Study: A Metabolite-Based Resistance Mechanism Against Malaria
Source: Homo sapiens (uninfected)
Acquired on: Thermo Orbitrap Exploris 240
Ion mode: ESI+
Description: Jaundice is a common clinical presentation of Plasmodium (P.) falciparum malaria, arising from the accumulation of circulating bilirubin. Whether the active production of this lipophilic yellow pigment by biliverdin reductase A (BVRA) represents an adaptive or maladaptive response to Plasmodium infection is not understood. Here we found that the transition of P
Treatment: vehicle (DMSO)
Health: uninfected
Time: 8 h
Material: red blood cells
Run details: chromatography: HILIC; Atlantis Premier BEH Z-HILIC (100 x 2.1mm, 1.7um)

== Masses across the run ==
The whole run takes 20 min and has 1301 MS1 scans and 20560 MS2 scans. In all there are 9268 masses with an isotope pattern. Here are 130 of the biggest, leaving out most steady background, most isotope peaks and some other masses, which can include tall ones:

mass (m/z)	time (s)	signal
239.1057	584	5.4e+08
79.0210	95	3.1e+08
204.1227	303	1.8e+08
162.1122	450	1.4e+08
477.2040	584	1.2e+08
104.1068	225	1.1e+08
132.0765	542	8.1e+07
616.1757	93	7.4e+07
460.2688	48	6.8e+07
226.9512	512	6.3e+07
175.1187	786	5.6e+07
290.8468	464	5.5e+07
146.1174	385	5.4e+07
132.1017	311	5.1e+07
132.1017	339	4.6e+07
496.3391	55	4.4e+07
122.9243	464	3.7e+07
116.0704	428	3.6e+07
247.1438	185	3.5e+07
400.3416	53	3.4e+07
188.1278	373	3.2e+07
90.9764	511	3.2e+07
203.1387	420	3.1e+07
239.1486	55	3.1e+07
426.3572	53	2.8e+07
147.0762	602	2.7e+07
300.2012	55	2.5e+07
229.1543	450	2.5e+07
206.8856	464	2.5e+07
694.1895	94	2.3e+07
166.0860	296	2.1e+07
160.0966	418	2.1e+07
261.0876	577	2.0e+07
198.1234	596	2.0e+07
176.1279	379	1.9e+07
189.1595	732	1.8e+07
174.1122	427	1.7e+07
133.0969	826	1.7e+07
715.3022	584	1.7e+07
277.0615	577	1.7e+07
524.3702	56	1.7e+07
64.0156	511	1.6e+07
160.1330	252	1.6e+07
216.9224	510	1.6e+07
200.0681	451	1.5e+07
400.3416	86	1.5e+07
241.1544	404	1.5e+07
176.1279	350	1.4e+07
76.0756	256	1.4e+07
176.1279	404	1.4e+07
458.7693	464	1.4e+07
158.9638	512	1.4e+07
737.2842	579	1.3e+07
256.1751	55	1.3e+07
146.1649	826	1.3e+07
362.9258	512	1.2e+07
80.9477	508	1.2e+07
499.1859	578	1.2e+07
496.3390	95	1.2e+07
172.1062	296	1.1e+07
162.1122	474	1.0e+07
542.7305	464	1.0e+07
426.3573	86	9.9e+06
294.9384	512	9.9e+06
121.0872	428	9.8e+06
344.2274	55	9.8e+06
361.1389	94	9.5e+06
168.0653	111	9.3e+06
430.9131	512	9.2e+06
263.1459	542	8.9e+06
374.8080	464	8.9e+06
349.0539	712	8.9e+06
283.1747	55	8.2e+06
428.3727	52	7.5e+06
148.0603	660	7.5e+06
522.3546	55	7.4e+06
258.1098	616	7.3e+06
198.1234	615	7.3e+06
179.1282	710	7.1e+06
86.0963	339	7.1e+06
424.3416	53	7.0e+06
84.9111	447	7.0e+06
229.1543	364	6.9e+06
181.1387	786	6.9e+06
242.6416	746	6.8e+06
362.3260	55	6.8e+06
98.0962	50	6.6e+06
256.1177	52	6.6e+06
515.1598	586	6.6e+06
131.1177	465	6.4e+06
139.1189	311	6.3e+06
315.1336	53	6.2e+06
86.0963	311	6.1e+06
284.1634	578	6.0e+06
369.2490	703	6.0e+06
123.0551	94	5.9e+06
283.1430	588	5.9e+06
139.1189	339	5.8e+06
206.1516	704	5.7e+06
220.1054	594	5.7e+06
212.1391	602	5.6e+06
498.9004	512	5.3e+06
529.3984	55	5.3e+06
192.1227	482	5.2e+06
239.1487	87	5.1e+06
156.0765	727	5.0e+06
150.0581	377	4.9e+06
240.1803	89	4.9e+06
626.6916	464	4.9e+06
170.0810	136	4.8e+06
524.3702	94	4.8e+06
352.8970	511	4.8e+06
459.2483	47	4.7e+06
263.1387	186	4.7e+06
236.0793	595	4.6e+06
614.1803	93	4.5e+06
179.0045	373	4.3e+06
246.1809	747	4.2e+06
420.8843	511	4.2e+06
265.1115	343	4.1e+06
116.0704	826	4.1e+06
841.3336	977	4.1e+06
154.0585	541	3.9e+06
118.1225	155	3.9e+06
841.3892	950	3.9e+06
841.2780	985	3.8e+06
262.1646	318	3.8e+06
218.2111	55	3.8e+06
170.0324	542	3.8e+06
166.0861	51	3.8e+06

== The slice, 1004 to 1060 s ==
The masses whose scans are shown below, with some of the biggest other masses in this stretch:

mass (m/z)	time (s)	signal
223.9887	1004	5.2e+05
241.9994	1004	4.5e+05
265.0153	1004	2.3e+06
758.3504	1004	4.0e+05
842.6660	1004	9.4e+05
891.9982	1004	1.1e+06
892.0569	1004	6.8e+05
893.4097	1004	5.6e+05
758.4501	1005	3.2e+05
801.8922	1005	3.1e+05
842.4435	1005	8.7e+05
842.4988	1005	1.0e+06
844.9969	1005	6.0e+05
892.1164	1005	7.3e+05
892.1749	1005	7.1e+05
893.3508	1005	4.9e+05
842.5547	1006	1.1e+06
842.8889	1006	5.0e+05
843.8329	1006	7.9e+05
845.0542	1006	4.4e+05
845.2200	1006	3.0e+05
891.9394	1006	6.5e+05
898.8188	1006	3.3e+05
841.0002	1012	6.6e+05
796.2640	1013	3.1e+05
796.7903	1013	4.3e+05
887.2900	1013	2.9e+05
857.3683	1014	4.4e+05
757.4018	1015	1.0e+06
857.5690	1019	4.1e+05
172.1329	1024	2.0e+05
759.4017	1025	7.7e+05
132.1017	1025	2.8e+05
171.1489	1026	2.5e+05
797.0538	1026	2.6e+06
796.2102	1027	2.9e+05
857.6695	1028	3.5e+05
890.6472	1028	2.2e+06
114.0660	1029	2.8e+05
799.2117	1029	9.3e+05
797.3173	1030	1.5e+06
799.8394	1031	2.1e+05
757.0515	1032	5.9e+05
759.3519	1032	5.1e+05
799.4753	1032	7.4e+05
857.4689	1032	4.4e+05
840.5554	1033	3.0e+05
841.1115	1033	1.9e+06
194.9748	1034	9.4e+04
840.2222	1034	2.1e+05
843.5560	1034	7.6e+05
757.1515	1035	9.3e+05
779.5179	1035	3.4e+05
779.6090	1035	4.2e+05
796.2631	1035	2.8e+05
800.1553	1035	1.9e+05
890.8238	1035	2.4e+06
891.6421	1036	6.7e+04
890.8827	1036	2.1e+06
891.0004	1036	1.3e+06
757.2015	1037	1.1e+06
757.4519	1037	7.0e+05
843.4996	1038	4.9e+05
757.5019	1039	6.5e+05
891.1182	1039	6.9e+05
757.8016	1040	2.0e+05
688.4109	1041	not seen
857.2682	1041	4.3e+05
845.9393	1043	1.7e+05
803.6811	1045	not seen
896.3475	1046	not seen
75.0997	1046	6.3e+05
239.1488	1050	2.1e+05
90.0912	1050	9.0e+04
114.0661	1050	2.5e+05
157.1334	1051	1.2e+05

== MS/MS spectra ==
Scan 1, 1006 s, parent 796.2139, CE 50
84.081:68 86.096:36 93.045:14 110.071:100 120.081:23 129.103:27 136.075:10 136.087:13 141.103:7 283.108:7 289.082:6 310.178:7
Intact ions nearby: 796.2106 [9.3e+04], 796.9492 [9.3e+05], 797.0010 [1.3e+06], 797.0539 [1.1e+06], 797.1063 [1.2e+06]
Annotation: Small ions: 141.103 C7H13N2O+, 136.087 C7H10N3+, 136.075 C8H10NO+, 129.103 C6H13N2O+, 120.081 C8H10N+, 110.071 C5H8N3+, 93.045 C5H5N2+, 86.096 C5H12N+, 84.081 C5H10N+. Often a marker: 120.081 (phenylalanine immonium), 110.071 (histidine immonium), 86.096 (leucine or isoleucine immonium); isomers are possible. The spectrum may be mixed.

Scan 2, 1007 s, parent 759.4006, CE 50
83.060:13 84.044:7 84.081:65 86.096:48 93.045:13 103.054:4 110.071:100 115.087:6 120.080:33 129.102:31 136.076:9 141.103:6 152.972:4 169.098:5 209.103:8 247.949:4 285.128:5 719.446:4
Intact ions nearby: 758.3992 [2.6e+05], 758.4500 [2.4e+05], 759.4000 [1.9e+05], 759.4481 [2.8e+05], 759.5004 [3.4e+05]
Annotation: Small ions: 136.076 C8H10NO+, 129.102 C6H13N2O+, 120.080 C8H10N+, 115.087 C5H11N2O+, 110.071 C5H8N3+, 93.045 C5H5N2+, 86.096 C5H12N+, 84.081 C5H10N+, 84.044 C4H6NO+, 83.060 C4H7N2+. Often a marker: 120.080 (phenylalanine immonium), 110.071 (histidine immonium), 86.096 (leucine or isoleucine immonium); isomers are possible. The spectrum may be mixed.

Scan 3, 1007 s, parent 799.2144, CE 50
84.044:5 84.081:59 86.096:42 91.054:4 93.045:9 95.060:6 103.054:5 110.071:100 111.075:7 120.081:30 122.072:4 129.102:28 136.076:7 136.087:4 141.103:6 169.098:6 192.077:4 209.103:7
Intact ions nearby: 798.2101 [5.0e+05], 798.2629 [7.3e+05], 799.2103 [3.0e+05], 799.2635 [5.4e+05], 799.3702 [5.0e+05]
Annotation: Small ions: 136.076 C8H10NO+, 129.102 C6H13N2O+, 120.081 C8H10N+, 110.071 C5H8N3+, 103.054 C8H7+, 95.060 C5H7N2+, 93.045 C5H5N2+, 86.096 C5H12N+, 84.081 C5H10N+, 84.044 C4H6NO+. Often a marker: 120.081 (phenylalanine immonium), 110.071 (histidine immonium), 86.096 (leucine or isoleucine immonium); isomers are possible. The spectrum may be mixed.

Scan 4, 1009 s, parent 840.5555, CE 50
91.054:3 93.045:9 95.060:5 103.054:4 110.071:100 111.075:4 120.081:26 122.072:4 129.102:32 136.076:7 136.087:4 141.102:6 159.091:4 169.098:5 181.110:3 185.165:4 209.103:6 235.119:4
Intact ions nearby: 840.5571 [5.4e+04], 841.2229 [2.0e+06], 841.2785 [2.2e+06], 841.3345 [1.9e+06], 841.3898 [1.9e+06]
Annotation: Small ions: 169.098 C8H13N2O2+, 141.102 C7H13N2O+, 136.076 C8H10NO+, 129.102 C6H13N2O+, 120.081 C8H10N+, 110.071 C5H8N3+, 95.060 C5H7N2+, 93.045 C5H5N2+. Often a marker: 120.081 (phenylalanine immonium), 110.071 (histidine immonium); isomers are possible. The spectrum may be mixed.

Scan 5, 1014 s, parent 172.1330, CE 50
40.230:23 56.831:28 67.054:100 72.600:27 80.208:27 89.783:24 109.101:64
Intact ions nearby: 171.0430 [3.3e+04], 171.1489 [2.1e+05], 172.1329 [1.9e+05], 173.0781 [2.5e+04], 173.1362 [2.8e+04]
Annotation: The ion is C9H18NO2+.
Fragment ions:
109.101: C8H13+ (loss of CH5NO2)
67.054: C5H7+ (loss of C4H11NO2)

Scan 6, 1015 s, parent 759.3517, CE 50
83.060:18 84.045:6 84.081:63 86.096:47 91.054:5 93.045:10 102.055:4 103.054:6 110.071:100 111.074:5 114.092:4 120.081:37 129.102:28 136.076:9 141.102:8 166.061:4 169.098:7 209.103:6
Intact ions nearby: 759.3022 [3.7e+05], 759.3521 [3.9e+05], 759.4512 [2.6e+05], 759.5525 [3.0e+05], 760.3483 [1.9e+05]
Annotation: Small ions: 141.102 C7H13N2O+, 136.076 C8H10NO+, 129.102 C6H13N2O+, 120.081 C8H10N+, 110.071 C5H8N3+, 103.054 C8H7+, 93.045 C5H5N2+, 86.096 C5H12N+, 84.081 C5H10N+, 84.045 C4H6NO+, 83.060 C4H7N2+. Often a marker: 120.081 (phenylalanine immonium), 110.071 (histidine immonium), 86.096 (leucine or isoleucine immonium); isomers are possible. The spectrum may be mixed.

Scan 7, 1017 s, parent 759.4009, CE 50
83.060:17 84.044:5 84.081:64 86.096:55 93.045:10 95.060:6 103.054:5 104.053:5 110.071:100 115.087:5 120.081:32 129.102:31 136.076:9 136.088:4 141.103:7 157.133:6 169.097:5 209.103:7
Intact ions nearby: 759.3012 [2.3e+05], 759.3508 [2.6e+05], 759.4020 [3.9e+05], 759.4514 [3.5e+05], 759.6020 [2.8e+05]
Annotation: Small ions: 169.097 C8H13N2O2+, 136.076 C8H10NO+, 129.102 C6H13N2O+, 120.081 C8H10N+, 110.071 C5H8N3+, 95.060 C5H7N2+, 93.045 C5H5N2+, 86.096 C5H12N+, 84.081 C5H10N+, 83.060 C4H7N2+. Often a marker: 120.081 (phenylalanine immonium), 110.071 (histidine immonium), 86.096 (leucine or isoleucine immonium); isomers are possible. Candidate ion formulas, none certain: C35H59N4O14+ 0.40. The spectrum may be mixed.

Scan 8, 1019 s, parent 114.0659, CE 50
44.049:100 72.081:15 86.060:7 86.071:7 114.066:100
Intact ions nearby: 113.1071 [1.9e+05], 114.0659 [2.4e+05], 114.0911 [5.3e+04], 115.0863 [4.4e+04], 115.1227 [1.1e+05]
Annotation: [M+H]+ of C4H7N3O, probably Creatinine, CN1CC(=O)NC1=N. Likely class: Carboxylic acids and derivatives.
Candidates for C4H7N3O [M+H]+, with the chance of each:
0.87 Creatinine, CN1CC(=O)NC1=N
0.13 not listed
Fragment ions:
114.066: precursor
86.071: C3H8N3+ (loss of CO)
44.049: C2H6N+ (loss of C2H2N2O)

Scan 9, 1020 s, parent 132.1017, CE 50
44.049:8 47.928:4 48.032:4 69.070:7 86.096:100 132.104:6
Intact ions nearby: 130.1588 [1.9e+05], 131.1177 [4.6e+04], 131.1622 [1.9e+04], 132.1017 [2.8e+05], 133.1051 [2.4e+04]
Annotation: Likely Leucine, CC(C)CC(N)C(=O)O or a close isomer (C6H13NO2, [M+H]+). Likely class: Carboxylic acids and derivatives.
Fragment ions:
86.096: C5H12N+ (loss of CH2O2)
69.070: C5H9+ (loss of CH5NO2)
44.049: C2H6N+ (loss of C4H8O2)

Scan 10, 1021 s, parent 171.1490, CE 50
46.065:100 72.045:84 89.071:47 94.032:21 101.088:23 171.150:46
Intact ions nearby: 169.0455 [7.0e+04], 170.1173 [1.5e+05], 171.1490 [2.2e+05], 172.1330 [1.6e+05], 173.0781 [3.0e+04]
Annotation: C9H19N2O+; most likely C9H18N2O as [M+H]+. No structure assigned. Likely class: Organic carbonic acids and derivatives.
Candidates for C9H18N2O [M+H]+, with the chance of each:
0.15 3-Cyclohexyl-1,1-dimethylurea, CN(C)C(=O)NC1CCCCC1
0.85 not listed
Fragment ions:
171.150: precursor
89.071: C3H9N2O+ (loss of C6H10)
72.045: C3H6NO+ (loss of C6H13N)
46.065: C2H8N+ (loss of C7H11NO)

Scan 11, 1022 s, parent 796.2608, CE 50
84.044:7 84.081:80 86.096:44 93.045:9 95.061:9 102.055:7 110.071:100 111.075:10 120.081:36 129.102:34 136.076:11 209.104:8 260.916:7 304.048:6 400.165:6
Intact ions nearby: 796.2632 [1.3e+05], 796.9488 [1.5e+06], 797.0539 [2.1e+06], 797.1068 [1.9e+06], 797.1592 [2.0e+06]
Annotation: Small ions: 129.102 C6H13N2O+, 120.081 C8H10N+, 110.071 C5H8N3+, 102.055 C4H8NO2+, 95.061 C5H7N2+, 93.045 C5H5N2+, 86.096 C5H12N+, 84.081 C5H10N+, 84.044 C4H6NO+. Often a marker: 120.081 (phenylalanine immonium), 110.071 (histidine immonium), 86.096 (leucine or isoleucine immonium); isomers are possible. The spectrum may be mixed.

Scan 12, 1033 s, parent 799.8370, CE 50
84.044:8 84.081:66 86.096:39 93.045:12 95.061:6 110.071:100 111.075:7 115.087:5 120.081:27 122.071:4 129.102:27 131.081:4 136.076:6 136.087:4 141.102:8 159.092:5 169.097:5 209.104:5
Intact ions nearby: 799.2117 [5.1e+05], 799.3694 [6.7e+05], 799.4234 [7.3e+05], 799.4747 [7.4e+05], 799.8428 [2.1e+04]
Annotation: Small ions: 141.102 C7H13N2O+, 136.076 C8H10NO+, 129.102 C6H13N2O+, 120.081 C8H10N+, 115.087 C5H11N2O+, 110.071 C5H8N3+, 95.061 C5H7N2+, 93.045 C5H5N2+, 86.096 C5H12N+, 84.081 C5H10N+, 84.044 C4H6NO+. Often a marker: 120.081 (phenylalanine immonium), 110.071 (histidine immonium), 86.096 (leucine or isoleucine immonium); isomers are possible. The spectrum may be mixed.

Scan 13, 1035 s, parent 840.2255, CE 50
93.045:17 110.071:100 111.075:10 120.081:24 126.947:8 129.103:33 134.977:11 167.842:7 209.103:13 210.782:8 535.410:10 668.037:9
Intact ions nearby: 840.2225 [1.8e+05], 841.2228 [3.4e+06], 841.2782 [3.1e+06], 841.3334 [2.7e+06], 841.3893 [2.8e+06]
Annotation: Small ions: 129.103 C6H13N2O+, 120.081 C8H10N+, 110.071 C5H8N3+, 93.045 C5H5N2+. Often a marker: 120.081 (phenylalanine immonium), 110.071 (histidine immonium); isomers are possible. The spectrum may be mixed.

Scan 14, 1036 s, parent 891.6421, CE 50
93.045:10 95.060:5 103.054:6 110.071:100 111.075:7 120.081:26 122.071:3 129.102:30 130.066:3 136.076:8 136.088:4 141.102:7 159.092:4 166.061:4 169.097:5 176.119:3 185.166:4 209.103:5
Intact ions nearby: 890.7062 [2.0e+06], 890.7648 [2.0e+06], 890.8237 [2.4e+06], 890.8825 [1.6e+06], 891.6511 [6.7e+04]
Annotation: Small ions: 169.097 C8H13N2O2+, 141.102 C7H13N2O+, 136.076 C8H10NO+, 129.102 C6H13N2O+, 120.081 C8H10N+, 110.071 C5H8N3+, 103.054 C8H7+, 93.045 C5H5N2+. Often a marker: 120.081 (phenylalanine immonium), 110.071 (histidine immonium); isomers are possible.

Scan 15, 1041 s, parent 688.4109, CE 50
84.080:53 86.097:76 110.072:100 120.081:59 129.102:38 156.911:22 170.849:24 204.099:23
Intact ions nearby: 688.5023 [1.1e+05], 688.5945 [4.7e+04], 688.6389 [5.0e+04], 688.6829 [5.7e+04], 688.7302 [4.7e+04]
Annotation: Small ions: 129.102 C6H13N2O+, 110.072 C5H8N3+, 86.097 C5H12N+, 84.080 C5H10N+. Often a marker: 110.072 (histidine immonium), 86.097 (leucine or isoleucine immonium), 84.080 (lysine or pipecolate immonium); isomers are possible.

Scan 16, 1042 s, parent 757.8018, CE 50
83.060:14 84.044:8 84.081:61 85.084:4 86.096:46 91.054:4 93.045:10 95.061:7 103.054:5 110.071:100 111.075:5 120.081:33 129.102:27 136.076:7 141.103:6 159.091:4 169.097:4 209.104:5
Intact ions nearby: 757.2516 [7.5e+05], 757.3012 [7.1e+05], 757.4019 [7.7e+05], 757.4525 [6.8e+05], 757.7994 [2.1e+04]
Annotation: Small ions: 136.076 C8H10NO+, 129.102 C6H13N2O+, 120.081 C8H10N+, 110.071 C5H8N3+, 103.054 C8H7+, 95.061 C5H7N2+, 93.045 C5H5N2+, 86.096 C5H12N+, 84.081 C5H10N+, 84.044 C4H6NO+, 83.060 C4H7N2+. Often a marker: 120.081 (phenylalanine immonium), 110.071 (histidine immonium), 86.096 (leucine or isoleucine immonium); isomers are possible. The spectrum may be mixed.

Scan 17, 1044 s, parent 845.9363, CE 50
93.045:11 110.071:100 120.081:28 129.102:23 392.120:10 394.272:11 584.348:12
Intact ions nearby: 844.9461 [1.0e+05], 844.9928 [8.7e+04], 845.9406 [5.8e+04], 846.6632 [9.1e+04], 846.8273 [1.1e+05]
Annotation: Small ions: 129.102 C6H13N2O+, 120.081 C8H10N+, 110.071 C5H8N3+, 93.045 C5H5N2+. Often a marker: 120.081 (phenylalanine immonium), 110.071 (histidine immonium); isomers are possible. The spectrum may be mixed.

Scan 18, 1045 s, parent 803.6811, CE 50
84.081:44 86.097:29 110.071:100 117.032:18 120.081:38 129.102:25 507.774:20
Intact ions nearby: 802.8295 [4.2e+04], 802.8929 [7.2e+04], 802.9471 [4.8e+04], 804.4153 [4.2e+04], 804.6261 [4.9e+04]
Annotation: Small ions: 129.102 C6H13N2O+, 110.071 C5H8N3+, 86.097 C5H12N+, 84.081 C5H10N+. Often a marker: 110.071 (histidine immonium), 86.097 (leucine or isoleucine immonium), 84.081 (lysine or pipecolate immonium); isomers are possible.

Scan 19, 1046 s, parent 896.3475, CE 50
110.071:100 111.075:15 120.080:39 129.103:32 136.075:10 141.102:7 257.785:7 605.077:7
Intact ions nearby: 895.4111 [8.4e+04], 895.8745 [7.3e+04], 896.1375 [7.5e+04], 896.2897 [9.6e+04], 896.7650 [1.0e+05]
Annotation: Small ions: 141.102 C7H13N2O+, 136.075 C8H10NO+, 120.080 C8H10N+, 110.071 C5H8N3+. Often a marker: 120.080 (phenylalanine immonium), 110.071 (histidine immonium); isomers are possible.

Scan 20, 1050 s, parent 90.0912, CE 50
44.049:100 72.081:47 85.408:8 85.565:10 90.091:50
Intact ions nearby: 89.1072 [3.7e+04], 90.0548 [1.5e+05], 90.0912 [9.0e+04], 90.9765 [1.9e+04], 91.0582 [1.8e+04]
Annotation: C4H12NO+; most likely C4H11NO as [M+H]+. No structure assigned. Likely class: Organonitrogen compounds. The spectrum may be mixed.
Candidates for C4H11NO [M+H]+, with the chance of each:
0.27 2-(ethylamino)ethanol, CCNCCO
0.25 Dimethylethanolamine, CN(C)CCO
0.05 3-(methylamino)propan-1-ol, CNCCCO
0.43 not listed
Fragment ions:
90.091: precursor
72.081: C4H10N+ (loss of H2O)
44.049: C2H6N+ (loss of C2H6O)

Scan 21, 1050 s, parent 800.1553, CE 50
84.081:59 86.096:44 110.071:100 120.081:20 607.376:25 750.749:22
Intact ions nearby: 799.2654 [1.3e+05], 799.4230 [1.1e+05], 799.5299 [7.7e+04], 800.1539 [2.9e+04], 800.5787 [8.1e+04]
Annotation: Small ions: 110.071 C5H8N3+, 86.096 C5H12N+, 84.081 C5H10N+. Often a marker: 110.071 (histidine immonium), 86.096 (leucine or isoleucine immonium), 84.081 (lysine or pipecolate immonium); isomers are possible. The spectrum may be mixed.

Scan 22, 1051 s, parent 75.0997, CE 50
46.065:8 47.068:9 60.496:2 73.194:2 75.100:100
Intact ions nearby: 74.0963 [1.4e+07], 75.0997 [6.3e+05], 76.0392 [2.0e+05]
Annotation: The ion is C4H12N+. The selected precursor is its M+1 isotope peak.

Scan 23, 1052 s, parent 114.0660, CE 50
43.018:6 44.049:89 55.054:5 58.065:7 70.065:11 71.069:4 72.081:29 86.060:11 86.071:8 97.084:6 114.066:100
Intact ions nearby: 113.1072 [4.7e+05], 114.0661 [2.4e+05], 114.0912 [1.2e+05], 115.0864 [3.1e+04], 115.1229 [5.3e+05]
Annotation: [M+H]+ of C4H7N3O, probably Creatinine, CN1CC(=O)NC1=N. Likely class: Carboxylic acids and derivatives.
Candidates for C4H7N3O [M+H]+, with the chance of each:
0.87 Creatinine, CN1CC(=O)NC1=N
0.13 not listed
Fragment ions:
114.066: precursor
86.071: C3H8N3+ (loss of CO)
58.065: C3H8N+ (loss of CN2O)
44.049: C2H6N+ (loss of C2H2N2O)
43.018: C2H3O+ (loss of C2H5N3)

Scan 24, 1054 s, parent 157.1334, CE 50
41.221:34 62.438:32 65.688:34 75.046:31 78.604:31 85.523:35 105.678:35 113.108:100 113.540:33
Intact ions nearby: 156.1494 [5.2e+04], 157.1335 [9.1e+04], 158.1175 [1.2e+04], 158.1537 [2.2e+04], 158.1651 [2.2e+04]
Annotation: The ion is C8H17N2O+. This scan alone may not settle the call. Some main peaks are unassigned, so the spectrum may be mixed.

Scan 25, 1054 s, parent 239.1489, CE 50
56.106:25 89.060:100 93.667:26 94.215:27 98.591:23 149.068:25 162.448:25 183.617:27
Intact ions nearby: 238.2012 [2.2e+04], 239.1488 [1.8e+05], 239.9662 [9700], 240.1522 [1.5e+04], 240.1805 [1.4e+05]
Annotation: The ion is C10H23O6+. This scan alone may not settle the call. Some main peaks are unassigned, so the spectrum may be mixed.

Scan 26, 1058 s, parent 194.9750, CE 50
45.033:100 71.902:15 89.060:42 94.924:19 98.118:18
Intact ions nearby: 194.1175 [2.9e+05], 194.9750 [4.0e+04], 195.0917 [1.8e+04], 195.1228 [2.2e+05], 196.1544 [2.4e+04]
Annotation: Unknown. The spectrum may be mixed.

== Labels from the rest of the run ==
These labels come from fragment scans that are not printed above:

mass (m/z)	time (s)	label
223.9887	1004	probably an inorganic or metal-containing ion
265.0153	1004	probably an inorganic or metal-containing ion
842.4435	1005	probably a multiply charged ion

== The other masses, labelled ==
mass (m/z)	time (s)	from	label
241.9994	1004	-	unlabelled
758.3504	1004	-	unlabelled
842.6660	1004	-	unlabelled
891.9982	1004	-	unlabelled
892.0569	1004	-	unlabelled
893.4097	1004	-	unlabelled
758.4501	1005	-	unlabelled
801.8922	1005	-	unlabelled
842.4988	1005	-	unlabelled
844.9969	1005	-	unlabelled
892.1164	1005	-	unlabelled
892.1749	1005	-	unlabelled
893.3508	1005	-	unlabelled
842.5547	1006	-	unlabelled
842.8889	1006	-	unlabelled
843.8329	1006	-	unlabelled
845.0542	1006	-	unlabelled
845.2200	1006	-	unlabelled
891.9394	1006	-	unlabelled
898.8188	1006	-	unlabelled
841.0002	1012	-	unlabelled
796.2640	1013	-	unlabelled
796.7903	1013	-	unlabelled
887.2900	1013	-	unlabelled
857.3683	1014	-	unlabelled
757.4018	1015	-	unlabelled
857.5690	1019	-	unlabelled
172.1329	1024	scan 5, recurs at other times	C9H18NO2+ (perhaps background, or a peak's tail)
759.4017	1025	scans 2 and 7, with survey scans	probably an isotope peak of 757.4018
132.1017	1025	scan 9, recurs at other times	likely Leucine or an isomer, C6H13NO2 [M+H]+ (perhaps background, or a peak's tail)
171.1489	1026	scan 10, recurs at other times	probably C9H18N2O [M+H]+ (perhaps background, or a peak's tail)
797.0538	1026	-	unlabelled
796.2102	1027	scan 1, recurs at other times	unlabelled (perhaps background, or a peak's tail)
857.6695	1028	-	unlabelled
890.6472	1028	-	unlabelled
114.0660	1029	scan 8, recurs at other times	likely Creatinine, C4H7N3O [M+H]+ (perhaps background, or a peak's tail)
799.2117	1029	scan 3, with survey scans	probably an isotope peak of 797.2119
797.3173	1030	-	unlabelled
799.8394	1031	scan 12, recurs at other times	unlabelled (perhaps background, or a peak's tail)
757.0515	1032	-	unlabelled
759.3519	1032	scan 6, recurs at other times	unlabelled (perhaps background, or a peak's tail)
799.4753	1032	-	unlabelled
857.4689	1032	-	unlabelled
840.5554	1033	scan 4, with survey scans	probably an isotope peak of 840.2222
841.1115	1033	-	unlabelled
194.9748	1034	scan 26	unlabelled
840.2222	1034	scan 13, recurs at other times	unlabelled (perhaps background, or a peak's tail)
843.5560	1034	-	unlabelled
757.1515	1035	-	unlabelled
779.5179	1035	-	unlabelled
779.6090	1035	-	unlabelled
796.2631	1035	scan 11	unlabelled
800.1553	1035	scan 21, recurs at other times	unlabelled (perhaps background, or a peak's tail)
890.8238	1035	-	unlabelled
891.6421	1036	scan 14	unlabelled
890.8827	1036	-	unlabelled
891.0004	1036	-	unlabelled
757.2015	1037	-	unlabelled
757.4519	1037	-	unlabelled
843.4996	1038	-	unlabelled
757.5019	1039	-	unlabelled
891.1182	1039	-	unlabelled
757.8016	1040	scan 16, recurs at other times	unlabelled (perhaps background, or a peak's tail)
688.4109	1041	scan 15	unlabelled
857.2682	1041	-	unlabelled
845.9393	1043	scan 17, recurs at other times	unlabelled (perhaps background, or a peak's tail)
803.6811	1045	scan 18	unlabelled
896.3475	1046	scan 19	unlabelled
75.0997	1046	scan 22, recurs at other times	perhaps an isotope peak of C4H12N+ (perhaps background, or a peak's tail)
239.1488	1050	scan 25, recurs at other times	probably C10H23O6+ (the spectrum may be mixed) (perhaps background, or a peak's tail)
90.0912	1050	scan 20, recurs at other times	probably C4H11NO [M+H]+ (the spectrum may be mixed) (perhaps background, or a peak's tail)
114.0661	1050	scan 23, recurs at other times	likely Creatinine, C4H7N3O [M+H]+ (perhaps background, or a peak's tail)
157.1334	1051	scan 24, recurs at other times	probably C8H17N2O+ (the spectrum may be mixed) (perhaps background, or a peak's tail)